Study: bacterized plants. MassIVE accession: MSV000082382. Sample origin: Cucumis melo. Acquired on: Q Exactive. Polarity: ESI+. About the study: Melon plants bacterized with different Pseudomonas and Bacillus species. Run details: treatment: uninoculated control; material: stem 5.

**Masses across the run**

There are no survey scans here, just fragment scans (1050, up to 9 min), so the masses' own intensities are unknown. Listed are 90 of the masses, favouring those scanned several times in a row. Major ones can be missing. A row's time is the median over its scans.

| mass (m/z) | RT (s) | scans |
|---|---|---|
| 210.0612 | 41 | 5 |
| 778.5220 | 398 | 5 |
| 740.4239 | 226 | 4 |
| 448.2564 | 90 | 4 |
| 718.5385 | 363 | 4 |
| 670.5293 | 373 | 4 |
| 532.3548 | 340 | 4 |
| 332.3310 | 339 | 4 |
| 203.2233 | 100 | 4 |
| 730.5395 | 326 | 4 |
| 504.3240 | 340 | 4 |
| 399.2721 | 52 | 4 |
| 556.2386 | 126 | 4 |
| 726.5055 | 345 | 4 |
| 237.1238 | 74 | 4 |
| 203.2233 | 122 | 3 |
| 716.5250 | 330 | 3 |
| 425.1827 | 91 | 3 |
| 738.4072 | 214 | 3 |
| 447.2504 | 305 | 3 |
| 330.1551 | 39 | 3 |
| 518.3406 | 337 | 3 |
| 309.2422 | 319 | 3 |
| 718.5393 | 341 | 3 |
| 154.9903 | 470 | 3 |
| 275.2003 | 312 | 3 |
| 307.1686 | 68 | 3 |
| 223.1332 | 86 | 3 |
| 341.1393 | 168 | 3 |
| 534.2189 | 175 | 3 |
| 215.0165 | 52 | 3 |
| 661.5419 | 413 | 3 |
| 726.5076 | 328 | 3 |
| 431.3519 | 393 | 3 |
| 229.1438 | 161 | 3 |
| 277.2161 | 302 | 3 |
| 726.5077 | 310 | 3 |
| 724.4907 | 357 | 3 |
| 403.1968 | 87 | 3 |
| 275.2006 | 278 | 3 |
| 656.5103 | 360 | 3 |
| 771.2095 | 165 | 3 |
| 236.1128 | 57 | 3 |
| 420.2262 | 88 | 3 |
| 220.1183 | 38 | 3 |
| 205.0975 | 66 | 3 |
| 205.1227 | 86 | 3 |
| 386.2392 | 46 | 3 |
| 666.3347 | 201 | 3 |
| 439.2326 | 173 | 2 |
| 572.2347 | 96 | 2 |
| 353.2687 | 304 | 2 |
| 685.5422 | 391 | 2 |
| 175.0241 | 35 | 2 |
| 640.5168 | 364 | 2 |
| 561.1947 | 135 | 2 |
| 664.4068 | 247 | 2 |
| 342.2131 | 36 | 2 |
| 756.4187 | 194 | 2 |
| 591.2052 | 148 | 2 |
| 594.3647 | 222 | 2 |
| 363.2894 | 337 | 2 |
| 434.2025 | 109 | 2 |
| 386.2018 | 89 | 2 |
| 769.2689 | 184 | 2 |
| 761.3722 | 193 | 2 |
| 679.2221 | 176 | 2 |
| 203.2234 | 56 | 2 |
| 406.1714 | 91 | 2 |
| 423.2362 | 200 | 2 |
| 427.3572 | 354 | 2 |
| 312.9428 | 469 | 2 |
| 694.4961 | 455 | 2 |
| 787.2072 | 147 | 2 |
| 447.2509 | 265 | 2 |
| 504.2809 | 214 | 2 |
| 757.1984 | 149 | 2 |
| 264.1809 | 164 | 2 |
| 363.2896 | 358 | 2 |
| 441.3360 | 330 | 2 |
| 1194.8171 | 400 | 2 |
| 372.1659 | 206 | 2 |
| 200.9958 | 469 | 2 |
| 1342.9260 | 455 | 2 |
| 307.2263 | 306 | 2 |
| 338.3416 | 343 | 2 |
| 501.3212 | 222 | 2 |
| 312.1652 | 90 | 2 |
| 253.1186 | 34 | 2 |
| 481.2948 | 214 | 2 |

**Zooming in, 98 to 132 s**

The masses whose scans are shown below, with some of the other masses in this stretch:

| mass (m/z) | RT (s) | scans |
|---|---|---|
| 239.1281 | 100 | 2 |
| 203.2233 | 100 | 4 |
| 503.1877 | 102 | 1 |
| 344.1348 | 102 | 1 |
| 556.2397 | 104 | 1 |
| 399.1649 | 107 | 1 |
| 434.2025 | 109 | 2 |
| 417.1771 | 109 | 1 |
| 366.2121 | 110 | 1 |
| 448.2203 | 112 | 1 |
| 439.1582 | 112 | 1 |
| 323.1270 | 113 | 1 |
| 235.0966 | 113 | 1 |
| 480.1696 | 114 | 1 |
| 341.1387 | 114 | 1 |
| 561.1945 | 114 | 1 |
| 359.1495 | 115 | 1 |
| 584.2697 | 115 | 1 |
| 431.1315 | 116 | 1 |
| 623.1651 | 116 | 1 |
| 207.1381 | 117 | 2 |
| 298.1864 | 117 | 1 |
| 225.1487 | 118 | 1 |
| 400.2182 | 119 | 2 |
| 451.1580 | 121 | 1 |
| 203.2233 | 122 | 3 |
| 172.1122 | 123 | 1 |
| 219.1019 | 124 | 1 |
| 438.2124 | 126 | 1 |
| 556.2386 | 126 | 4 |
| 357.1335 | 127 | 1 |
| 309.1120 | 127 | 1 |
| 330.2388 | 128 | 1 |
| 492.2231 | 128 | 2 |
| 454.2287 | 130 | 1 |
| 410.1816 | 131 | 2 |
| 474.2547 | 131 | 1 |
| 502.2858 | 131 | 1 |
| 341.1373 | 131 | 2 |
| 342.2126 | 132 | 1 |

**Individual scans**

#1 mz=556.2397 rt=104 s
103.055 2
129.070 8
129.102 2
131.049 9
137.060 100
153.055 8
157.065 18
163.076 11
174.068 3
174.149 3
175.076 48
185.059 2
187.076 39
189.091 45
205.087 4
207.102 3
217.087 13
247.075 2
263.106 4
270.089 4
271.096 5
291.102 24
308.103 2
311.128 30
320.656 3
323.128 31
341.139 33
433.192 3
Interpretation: Level 2: C26H34O12 | [M+NH4]+ | COc1cc(C(O)C2COC(c3ccc(OC4OC(CO)C(O)C(O)C4O)c(OC)c3)C2CO)ccc1O No standard was run, so an isomer is possible. Class: Lignans, neolignans and related compounds / Lignan glycosides.
Peak formulas, by exact mass:
- m/z 137.060 C8H9O2+
- m/z 153.055 C8H9O3+
- m/z 157.065 C11H9O+
- m/z 163.076 C10H11O2+
- m/z 175.076 C11H11O2+
- m/z 187.076 C12H11O2+
- m/z 189.091 C12H13O2+
- m/z 205.087 C12H13O3+
- m/z 207.102 C12H15O3+
- m/z 217.087 C13H13O3+
- m/z 271.096 C16H15O4+
- m/z 291.102 C19H15O3+

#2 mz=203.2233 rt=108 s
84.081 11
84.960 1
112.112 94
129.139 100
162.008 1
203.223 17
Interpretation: [M+H]+ of C10H26N4: Spermine, NCCCNCCCCNCCCN. Likely class: Organonitrogen compounds.
Peak formulas, by exact mass:
- m/z 84.081 C5H10N+
- m/z 129.139 C7H17N2+ (piece *CCCCNCCCN)
- m/z 203.223 C10H27N4+ precursor
Chance of each structure for C10H26N4 [M+H]+:
- Spermine, NCCCNCCCCNCCCN (92%)
- something else (8%)

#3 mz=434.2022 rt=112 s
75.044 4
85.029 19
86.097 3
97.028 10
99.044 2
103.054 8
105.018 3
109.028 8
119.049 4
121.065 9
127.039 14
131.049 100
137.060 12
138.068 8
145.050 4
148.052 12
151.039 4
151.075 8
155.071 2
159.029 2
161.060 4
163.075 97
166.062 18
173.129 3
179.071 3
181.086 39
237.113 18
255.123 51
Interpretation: Tentatively COc1cc(C=CCO)ccc1OC(CO)COC1OC(CO)C(O)C(O)C1O or a related isomer (C19H28O10, [M+NH4]+).
Peak formulas, by exact mass:
- m/z 85.029 C4H5O2+
- m/z 97.028 C5H5O2+
- m/z 103.054 C8H7+
- m/z 109.028 C6H5O2+
- m/z 119.049 C8H7O+
- m/z 121.065 C8H9O+
- m/z 127.039 C6H7O3+
- m/z 131.049 C9H7O+
- m/z 137.060 C8H9O2+
- m/z 145.050 C6H9O4+
- m/z 148.052 C9H8O2+•
- m/z 151.075 C9H11O2+
- m/z 161.060 C10H9O2+
- m/z 163.075 C10H11O2+
- m/z 166.062 C9H10O3+•
- m/z 181.086 C10H13O3+
- m/z 237.113 C13H17O4+
- m/z 255.123 C13H19O5+
Chance of each structure for C19H28O10 [M+NH4]+:
- COc1cc(C=CCO)ccc1OC(CO)COC1OC(CO)C(O)C(O)C1O (28%)
- COc1cc(C=CCOC(CO)COC2OC(CO)C(O)C(O)C2O)ccc1O (13%)
- something else (59%)

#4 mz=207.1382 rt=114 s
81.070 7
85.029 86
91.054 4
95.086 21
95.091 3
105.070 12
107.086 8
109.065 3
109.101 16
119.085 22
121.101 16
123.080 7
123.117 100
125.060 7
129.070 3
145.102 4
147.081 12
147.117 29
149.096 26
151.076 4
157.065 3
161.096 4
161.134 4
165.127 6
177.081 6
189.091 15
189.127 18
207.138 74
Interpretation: Composition C13H19O2+; not identified further.
Peak formulas, by exact mass:
- m/z 81.070 C6H9+
- m/z 85.029 C4H5O2+
- m/z 91.054 C7H7+
- m/z 95.086 C7H11+
- m/z 105.070 C8H9+
- m/z 107.086 C8H11+
- m/z 109.101 C8H13+
- m/z 119.085 C9H11+
- m/z 121.101 C9H13+
- m/z 123.080 C8H11O+
- m/z 123.117 C9H15+
- m/z 125.060 C7H9O2+
- m/z 145.102 C11H13+
- m/z 147.081 C10H11O+
- m/z 147.117 C11H15+
- m/z 149.096 C10H13O+
- m/z 161.096 C11H13O+
- m/z 165.127 C11H17O+
- m/z 189.127 C13H17O+
- m/z 207.138 C13H19O2+ precursor

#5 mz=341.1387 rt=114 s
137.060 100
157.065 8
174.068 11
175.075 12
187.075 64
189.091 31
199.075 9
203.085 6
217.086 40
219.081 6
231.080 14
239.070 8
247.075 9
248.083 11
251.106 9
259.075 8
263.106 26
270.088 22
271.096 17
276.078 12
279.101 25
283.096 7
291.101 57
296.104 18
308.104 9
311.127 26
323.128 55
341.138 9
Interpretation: Composition C20H21O5+; not identified further.
Peak formulas, by exact mass:
- m/z 137.060 C8H9O2+
- m/z 157.065 C11H9O+
- m/z 174.068 C11H10O2+•
- m/z 175.075 C11H11O2+
- m/z 187.075 C12H11O2+
- m/z 189.091 C12H13O2+
- m/z 199.075 C13H11O2+
- m/z 203.085 C16H11+
- m/z 217.086 C13H13O3+
- m/z 219.081 C16H11O+
- m/z 231.080 C17H11O+
- m/z 239.070 C15H11O3+
- m/z 247.075 C17H11O2+
- m/z 248.083 C17H12O2+•
- m/z 251.106 C17H15O2+
- m/z 259.075 C18H11O2+
- m/z 263.106 C18H15O2+
- m/z 270.088 C16H14O4+•
- m/z 271.096 C16H15O4+
- m/z 276.078 C18H12O3+•
- m/z 279.101 C18H15O3+
- m/z 283.096 C17H15O4+
- m/z 291.101 C19H15O3+
- m/z 296.104 C18H16O4+•
- m/z 311.127 C19H19O4+
- m/z 323.128 C20H19O4+
- m/z 341.138 C20H21O5+ precursor

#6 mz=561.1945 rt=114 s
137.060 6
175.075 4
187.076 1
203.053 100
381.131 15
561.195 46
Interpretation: Neutral formula C26H34O12 ([M+Na]+); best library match Tanegoside (Not validated), SMILES COc1cc(C2OCC(C(OC3OC(CO)C(O)C(O)C3O)c3ccc(O)c(OC)c3)C2CO)ccc1O. A positional isomer or stereoisomer could give the same spectrum. Compound class: Lignans, neolignans and related compounds > Lignan glycosides.
Peak formulas, by exact mass:
- m/z 137.060 C8H9O2+
- m/z 175.075 C11H11O2+
- m/z 187.076 C12H11O2+
- m/z 203.053 C6H12NaO6+
- m/z 381.131 C20H22NaO6+
- m/z 561.195 C26H34NaO12+ precursor

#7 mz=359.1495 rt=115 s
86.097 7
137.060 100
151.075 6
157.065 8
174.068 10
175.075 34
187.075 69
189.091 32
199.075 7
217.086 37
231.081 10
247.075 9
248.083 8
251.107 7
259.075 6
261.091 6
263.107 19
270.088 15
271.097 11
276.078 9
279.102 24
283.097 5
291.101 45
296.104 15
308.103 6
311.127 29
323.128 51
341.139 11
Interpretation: pinoresinol, C20H22O6, [M+H]+, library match (level 2). SMILES COc1cc(C2OCC3C(c4ccc(O)c(OC)c4)OCC23)ccc1O. Belongs to Furanoid lignans.
Peak formulas, by exact mass:
- m/z 137.060 C8H9O2+
- m/z 151.075 C9H11O2+
- m/z 157.065 C11H9O+
- m/z 175.075 C11H11O2+
- m/z 187.075 C12H11O2+
- m/z 189.091 C12H13O2+
- m/z 199.075 C13H11O2+
- m/z 217.086 C13H13O3+
- m/z 231.081 C17H11O+
- m/z 247.075 C17H11O2+
- m/z 251.107 C17H15O2+
- m/z 259.075 C18H11O2+
- m/z 263.107 C18H15O2+
- m/z 270.088 C16H14O4+•
- m/z 271.097 C16H15O4+
- m/z 279.102 C18H15O3+
- m/z 283.097 C17H15O4+
- m/z 291.101 C19H15O3+
- m/z 296.104 C18H16O4+•
- m/z 311.127 C19H19O4+
- m/z 323.128 C20H19O4+
- m/z 341.139 C20H21O5+

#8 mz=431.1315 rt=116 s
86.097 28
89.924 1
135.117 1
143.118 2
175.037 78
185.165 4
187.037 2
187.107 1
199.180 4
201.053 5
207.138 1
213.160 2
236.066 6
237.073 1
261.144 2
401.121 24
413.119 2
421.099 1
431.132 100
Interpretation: Mass differences fit CH2O to 401.121. Fragments with one fitting formula: 86.097 C5H12N+.

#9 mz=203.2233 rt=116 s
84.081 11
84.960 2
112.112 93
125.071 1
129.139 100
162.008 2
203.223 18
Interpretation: [M+H]+ of C10H26N4: Spermine, NCCCNCCCCNCCCN. Likely class: Organonitrogen compounds.
Peak formulas, by exact mass:
- m/z 84.081 C5H10N+
- m/z 129.139 C7H17N2+ (piece *CCCCNCCCN)
- m/z 203.223 C10H27N4+ precursor
Chance of each structure for C10H26N4 [M+H]+:
- Spermine, NCCCNCCCCNCCCN (92%)
- something else (8%)

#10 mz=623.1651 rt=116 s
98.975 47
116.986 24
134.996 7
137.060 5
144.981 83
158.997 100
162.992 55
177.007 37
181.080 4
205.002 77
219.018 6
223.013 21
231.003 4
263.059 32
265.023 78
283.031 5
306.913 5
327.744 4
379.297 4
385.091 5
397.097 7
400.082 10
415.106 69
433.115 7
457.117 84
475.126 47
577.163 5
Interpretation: Formula candidates: C25H37O14P2+ 0.24.

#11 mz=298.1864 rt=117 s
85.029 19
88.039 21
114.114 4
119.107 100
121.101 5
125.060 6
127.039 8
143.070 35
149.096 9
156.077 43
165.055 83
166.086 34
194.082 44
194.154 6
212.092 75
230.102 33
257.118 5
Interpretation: Composition C12H28NO7+; not identified further. This scan alone may not settle the call.
Peak formulas, by exact mass:
- m/z 85.029 C4H5O2+
- m/z 119.107 C6H15O2+
- m/z 121.101 C9H13+
- m/z 125.060 C7H9O2+
- m/z 127.039 C6H7O3+
- m/z 143.070 C7H11O3+
- m/z 149.096 C10H13O+
- m/z 166.086 C9H12NO2+

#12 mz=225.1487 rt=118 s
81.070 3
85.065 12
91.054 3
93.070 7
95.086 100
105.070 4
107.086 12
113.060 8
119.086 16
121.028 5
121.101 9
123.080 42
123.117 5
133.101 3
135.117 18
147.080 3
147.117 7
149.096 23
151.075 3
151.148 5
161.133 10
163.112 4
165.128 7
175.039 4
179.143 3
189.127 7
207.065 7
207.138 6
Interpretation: Likely formula C13H20O3 ([M+H]+, ion C13H21O3+).
Peak formulas, by exact mass:
- m/z 85.065 C5H9O+
- m/z 93.070 C7H9+
- m/z 95.086 C7H11+
- m/z 107.086 C8H11+
- m/z 113.060 C6H9O2+
- m/z 119.086 C9H11+
- m/z 121.028 C7H5O2+
- m/z 121.101 C9H13+
- m/z 123.080 C8H11O+
- m/z 123.117 C9H15+
- m/z 135.117 C10H15+
- m/z 147.117 C11H15+
- m/z 149.096 C10H13O+
- m/z 151.148 C11H19+
- m/z 161.133 C12H17+
- m/z 165.128 C11H17O+
- m/z 189.127 C13H17O+
- m/z 207.138 C13H19O2+

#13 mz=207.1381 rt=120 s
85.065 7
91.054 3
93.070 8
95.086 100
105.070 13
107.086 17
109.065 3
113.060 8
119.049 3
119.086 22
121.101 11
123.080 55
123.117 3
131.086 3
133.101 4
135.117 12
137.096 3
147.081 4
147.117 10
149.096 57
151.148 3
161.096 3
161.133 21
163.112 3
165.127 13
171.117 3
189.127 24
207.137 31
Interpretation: Comes out with scan 12, and together they fit one molecule, C13H20O3, as [M+H]+ there and [M+H-H2O]+ here. That would make the ion C13H19O2+.
Peak formulas, by exact mass:
- m/z 85.065 C5H9O+
- m/z 93.070 C7H9+
- m/z 95.086 C7H11+
- m/z 105.070 C8H9+
- m/z 107.086 C8H11+
- m/z 113.060 C6H9O2+
- m/z 119.086 C9H11+
- m/z 121.101 C9H13+
- m/z 123.080 C8H11O+
- m/z 135.117 C10H15+
- m/z 147.117 C11H15+
- m/z 149.096 C10H13O+
- m/z 161.133 C12H17+
- m/z 165.127 C11H17O+
- m/z 189.127 C13H17O+
- m/z 207.137 C13H19O2+ precursor

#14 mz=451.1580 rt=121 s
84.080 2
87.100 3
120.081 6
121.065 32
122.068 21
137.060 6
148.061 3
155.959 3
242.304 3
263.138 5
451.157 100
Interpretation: Fragments with one fitting formula: 120.081 C8H10N+, 84.080 C5H10N+. Formula candidates: C17H27N2O12+ 0.15.

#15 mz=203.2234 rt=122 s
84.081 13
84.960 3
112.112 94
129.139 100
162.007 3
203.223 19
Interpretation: [M+H]+ of C10H26N4: Spermine, NCCCNCCCCNCCCN. Likely class: Organonitrogen compounds.
Peak formulas, by exact mass:
- m/z 84.081 C5H10N+
- m/z 129.139 C7H17N2+ (piece *CCCCNCCCN)
- m/z 203.223 C10H27N4+ precursor
Chance of each structure for C10H26N4 [M+H]+:
- Spermine, NCCCNCCCCNCCCN (92%)
- something else (8%)

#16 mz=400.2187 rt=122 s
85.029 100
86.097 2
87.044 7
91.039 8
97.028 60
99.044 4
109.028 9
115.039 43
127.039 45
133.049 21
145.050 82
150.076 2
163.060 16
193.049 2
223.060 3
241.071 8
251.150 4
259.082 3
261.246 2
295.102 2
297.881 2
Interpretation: Likely formula C16H30O10 ([M+NH4]+, ion C16H34NO10+). Likely class: Fatty Acyls.
Peak formulas, by exact mass:
- m/z 85.029 C4H5O2+
- m/z 87.044 C4H7O2+
- m/z 91.039 C3H7O3+
- m/z 97.028 C5H5O2+
- m/z 109.028 C6H5O2+
- m/z 115.039 C5H7O3+
- m/z 127.039 C6H7O3+
- m/z 133.049 C5H9O4+
- m/z 145.050 C6H9O4+
- m/z 163.060 C6H11O5+
Chance of each structure for C16H30O10 [M+NH4]+:
- CC(C)CCOC1OC(COC2OCC(O)C(O)C2O)C(O)C(O)C1O (10%)
- CCCCCOC1OC(COC2OCC(O)C(O)C2O)C(O)C(O)C1O (in silico) (8%)
- something else (82%)

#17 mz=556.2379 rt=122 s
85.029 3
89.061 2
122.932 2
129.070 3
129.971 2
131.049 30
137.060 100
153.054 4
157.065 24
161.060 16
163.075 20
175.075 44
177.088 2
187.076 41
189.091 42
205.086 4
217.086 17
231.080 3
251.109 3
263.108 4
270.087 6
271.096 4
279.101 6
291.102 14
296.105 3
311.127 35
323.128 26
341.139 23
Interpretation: [M+NH4]+ of C26H34O12; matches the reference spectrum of COc1cc(C(O)C2COC(c3ccc(OC4OC(CO)C(O)C(O)C4O)c(OC)c3)C2CO)ccc1O. Isomers are not excluded. Belongs to Lignans, neolignans and related compounds / Lignan glycosides.
Peak formulas, by exact mass:
- m/z 137.060 C8H9O2+
- m/z 153.054 C8H9O3+
- m/z 157.065 C11H9O+
- m/z 163.075 C10H11O2+
- m/z 175.075 C11H11O2+
- m/z 187.076 C12H11O2+
- m/z 189.091 C12H13O2+
- m/z 205.086 C12H13O3+
- m/z 217.086 C13H13O3+
- m/z 271.096 C16H15O4+
- m/z 279.101 C18H15O3+
- m/z 291.102 C19H15O3+

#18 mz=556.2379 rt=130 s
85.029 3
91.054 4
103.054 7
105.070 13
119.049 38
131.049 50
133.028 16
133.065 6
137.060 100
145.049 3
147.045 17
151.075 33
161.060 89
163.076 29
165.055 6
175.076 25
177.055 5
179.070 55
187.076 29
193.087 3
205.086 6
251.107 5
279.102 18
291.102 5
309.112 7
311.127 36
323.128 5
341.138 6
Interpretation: Tentatively COc1cc(C(OC2OC(CO)C(O)C(O)C2O)C(CO)Oc2ccc(C=CCO)cc2OC)ccc1O or a related isomer (C26H34O12, [M+NH4]+).
Peak formulas, by exact mass:
- m/z 103.054 C8H7+
- m/z 105.070 C8H9+
- m/z 119.049 C8H7O+
- m/z 131.049 C9H7O+
- m/z 133.028 C8H5O2+
- m/z 133.065 C9H9O+
- m/z 137.060 C8H9O2+
- m/z 147.045 C9H7O2+
- m/z 151.075 C9H11O2+
- m/z 161.060 C10H9O2+
- m/z 163.076 C10H11O2+
- m/z 165.055 C9H9O3+
- m/z 175.076 C11H11O2+
- m/z 177.055 C10H9O3+
- m/z 179.070 C10H11O3+
- m/z 187.076 C12H11O2+
- m/z 205.086 C12H13O3+
- m/z 251.107 C17H15O2+
- m/z 279.102 C18H15O3+
- m/z 291.102 C19H15O3+

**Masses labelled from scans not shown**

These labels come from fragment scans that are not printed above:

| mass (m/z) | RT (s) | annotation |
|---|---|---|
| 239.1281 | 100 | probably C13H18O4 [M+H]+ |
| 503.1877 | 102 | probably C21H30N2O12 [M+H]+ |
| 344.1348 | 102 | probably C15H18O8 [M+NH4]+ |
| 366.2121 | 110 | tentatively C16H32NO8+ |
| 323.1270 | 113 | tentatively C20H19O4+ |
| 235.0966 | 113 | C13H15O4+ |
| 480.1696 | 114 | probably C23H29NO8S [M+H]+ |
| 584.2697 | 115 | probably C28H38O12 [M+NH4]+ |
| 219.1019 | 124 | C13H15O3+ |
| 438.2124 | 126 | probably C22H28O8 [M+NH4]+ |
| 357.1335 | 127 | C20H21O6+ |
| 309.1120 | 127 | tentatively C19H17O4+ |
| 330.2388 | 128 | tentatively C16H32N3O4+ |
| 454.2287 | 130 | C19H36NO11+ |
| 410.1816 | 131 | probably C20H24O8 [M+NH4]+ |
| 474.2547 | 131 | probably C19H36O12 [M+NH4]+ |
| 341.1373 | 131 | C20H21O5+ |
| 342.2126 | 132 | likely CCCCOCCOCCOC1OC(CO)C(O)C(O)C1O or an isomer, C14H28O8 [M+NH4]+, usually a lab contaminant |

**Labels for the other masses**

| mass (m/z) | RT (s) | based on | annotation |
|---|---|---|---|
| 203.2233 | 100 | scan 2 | Spermine, C10H26N4 [M+H]+ |
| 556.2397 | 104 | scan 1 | putatively COc1cc(C(O)C2COC(c3ccc(OC4OC(CO)C(O)C(O)C4O)c(OC)c3)C2CO)ccc1O or an isomer, C26H34O12 [M+NH4]+ |
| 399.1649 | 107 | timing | probably [M+H-H2O]+ of the molecule that gives 434.2025 (tentatively COc1cc(C=CCO)ccc1OC(CO)COC1OC(CO)C(O)C(O)C1O or an isomer) |
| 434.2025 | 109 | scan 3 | tentatively COc1cc(C=CCO)ccc1OC(CO)COC1OC(CO)C(O)C(O)C1O or an isomer, C19H28O10 [M+NH4]+ |
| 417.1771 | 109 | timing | probably [M+H]+ of the molecule that gives 434.2025 (tentatively COc1cc(C=CCO)ccc1OC(CO)COC1OC(CO)C(O)C(O)C1O or an isomer) |
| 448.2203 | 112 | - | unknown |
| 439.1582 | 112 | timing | probably [M+Na]+ of the molecule that gives 434.2025 (tentatively COc1cc(C=CCO)ccc1OC(CO)COC1OC(CO)C(O)C(O)C1O or an isomer) |
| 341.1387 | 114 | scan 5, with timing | probably [M+H-H2O]+ of the molecule that gives 359.1495 (putatively pinoresinol) |
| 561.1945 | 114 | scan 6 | putatively Tanegoside (Not validated) or an isomer, C26H34O12 [M+Na]+ |
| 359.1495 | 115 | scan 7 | putatively pinoresinol, C20H22O6 [M+H]+ |
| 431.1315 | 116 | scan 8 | unknown |
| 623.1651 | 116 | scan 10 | unknown |
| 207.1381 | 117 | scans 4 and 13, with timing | probably [M+H-H2O]+ of the molecule that gives 225.1487 (C13H20O3) |
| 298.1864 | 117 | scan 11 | probably C12H28NO7+ |
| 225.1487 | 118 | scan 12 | probably C13H20O3 [M+H]+ |
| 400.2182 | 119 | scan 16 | probably C16H30O10 [M+NH4]+ |
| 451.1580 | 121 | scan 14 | unknown |
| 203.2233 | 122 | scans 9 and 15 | Spermine, C10H26N4 [M+H]+ |
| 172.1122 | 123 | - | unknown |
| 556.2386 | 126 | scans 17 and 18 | putatively COc1cc(C(O)C2COC(c3ccc(OC4OC(CO)C(O)C(O)C4O)c(OC)c3)C2CO)ccc1O or an isomer, C26H34O12 [M+NH4]+ |
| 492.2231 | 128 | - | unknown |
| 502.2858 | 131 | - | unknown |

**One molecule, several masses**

- At 109 s, 4 masses probably come from one molecule, tentatively COc1cc(C=CCO)ccc1OC(CO)COC1OC(CO)C(O)C(O)C1O or an isomer (C19H28O10): 434.2025 [M+NH4]+, 417.1771 [M+H]+, 439.1582 [M+Na]+ and 399.1649 [M+H-H2O]+.
- At 115 s, 2 masses probably come from one molecule, putatively pinoresinol (C20H22O6): 359.1495 [M+H]+ and 341.1387 [M+H-H2O]+.
- At 118 s, 2 masses probably come from one molecule, C13H20O3: 225.1487 [M+H]+ and 207.1381 [M+H-H2O]+.